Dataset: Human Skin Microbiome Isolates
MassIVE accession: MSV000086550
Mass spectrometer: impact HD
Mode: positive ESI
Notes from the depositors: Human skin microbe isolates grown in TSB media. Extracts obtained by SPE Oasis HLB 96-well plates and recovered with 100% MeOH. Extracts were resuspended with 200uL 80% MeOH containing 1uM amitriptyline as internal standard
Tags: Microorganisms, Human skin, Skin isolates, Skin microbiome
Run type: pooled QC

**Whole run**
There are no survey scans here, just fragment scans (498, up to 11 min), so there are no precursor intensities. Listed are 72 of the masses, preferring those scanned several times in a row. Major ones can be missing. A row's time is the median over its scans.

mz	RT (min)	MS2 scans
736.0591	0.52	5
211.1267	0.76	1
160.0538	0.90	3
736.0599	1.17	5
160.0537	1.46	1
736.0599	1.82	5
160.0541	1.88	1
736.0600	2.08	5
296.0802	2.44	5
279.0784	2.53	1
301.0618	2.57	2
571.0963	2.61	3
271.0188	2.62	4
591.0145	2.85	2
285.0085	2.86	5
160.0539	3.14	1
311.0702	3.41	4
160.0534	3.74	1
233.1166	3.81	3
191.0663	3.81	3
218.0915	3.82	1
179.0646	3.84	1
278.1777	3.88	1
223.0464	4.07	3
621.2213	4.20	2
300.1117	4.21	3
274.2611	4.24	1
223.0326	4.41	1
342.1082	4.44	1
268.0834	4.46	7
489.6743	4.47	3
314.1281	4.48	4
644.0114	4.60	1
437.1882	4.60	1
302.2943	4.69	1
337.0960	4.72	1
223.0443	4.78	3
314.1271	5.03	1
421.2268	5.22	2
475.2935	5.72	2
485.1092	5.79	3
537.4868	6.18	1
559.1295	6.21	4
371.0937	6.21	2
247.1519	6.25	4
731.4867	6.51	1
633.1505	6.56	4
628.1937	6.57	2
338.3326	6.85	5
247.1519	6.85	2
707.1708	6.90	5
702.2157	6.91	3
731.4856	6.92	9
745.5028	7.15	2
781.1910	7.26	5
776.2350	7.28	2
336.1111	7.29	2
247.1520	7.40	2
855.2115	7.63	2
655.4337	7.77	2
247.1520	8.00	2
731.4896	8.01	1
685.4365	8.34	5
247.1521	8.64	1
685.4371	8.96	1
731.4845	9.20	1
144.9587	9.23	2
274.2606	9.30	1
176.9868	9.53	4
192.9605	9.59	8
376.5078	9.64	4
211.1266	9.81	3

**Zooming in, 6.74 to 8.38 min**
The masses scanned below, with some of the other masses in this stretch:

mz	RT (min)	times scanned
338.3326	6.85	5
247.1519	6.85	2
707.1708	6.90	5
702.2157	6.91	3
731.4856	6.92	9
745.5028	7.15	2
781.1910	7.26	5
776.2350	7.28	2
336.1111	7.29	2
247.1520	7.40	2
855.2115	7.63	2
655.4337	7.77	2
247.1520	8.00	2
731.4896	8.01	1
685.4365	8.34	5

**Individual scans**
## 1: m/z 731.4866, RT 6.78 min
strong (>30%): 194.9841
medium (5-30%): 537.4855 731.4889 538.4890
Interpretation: Best ion formula, uncertain: C37H73NaO10P+.
Peaks:
731.4889 C37H73NaO10P+ (precursor)
537.4855 C32H66NaO4+ (C5H7O6P lost)

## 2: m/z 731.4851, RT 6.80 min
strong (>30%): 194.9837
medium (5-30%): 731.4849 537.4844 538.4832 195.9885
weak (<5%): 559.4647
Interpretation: Best ion formula, uncertain: C37H73NaO10P+.
Peaks:
731.4849 C37H73NaO10P+ (precursor)
537.4844 C32H66NaO4+ (C5H7O6P lost)

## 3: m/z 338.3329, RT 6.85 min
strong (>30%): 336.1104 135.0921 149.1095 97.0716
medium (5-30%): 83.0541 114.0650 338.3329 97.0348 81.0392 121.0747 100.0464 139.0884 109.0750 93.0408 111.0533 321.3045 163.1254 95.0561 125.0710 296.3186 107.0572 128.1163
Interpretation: Not annotated.

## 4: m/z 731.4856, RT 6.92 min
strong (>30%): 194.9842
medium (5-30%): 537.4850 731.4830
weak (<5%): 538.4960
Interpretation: Best ion formula, uncertain: C37H73NaO10P+.
Peaks:
731.4830 C37H73NaO10P+ (precursor)
537.4850 C32H66NaO4+ (C5H7O6P lost)

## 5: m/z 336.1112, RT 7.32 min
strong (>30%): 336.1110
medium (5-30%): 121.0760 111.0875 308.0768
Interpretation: Best ion formula, uncertain: C17H14N5O3+. This scan alone may not settle the call.
Peaks:
336.1110 C17H14N5O3+ (precursor)
308.0768 C15H10N5O3+ (C2H4 lost)
121.0760 C7H9N2+

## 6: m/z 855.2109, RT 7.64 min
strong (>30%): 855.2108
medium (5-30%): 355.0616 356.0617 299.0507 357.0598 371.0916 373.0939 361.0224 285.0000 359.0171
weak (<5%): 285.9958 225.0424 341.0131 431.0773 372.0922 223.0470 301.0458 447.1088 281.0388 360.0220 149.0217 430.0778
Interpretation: Best ion formula, uncertain: C42H40NaO18+. This scan alone may not settle the call.
Peaks:
855.2108 C42H40NaO18+ (precursor)
447.1088 C25H19O8+
431.0773 C24H15O8+
371.0916 C23H15O5+
357.0598 C18H13O8+
341.0131 C13H9O11+
285.9958 C10H6O10+•
149.0217 C6H6NaO3+

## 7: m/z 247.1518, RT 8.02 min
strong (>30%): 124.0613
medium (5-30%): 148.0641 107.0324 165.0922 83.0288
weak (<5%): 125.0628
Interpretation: Not annotated.

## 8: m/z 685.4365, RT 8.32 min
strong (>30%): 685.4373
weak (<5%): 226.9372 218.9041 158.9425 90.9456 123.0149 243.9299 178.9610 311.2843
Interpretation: Ion formula C42H63NaO4P+; adduct and structure open. Another ion of the same compound would help confirm this.

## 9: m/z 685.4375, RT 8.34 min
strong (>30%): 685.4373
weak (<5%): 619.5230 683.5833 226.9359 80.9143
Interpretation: Best ion formula, uncertain: C42H63NaO4P+. Another ion of the same compound would help confirm this.

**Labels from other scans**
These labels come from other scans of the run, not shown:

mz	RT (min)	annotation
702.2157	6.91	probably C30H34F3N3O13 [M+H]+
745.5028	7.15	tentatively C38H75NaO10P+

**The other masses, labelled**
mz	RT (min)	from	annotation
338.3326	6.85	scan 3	unassigned
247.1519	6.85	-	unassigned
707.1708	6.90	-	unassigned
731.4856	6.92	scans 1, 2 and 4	tentatively C37H73NaO10P+
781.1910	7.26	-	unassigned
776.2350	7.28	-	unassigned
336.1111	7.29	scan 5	tentatively C17H14N5O3+
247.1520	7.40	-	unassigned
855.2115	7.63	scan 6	tentatively C42H40NaO18+
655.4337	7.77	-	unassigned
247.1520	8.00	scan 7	unassigned
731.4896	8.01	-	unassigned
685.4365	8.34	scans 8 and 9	probably C42H63NaO4P+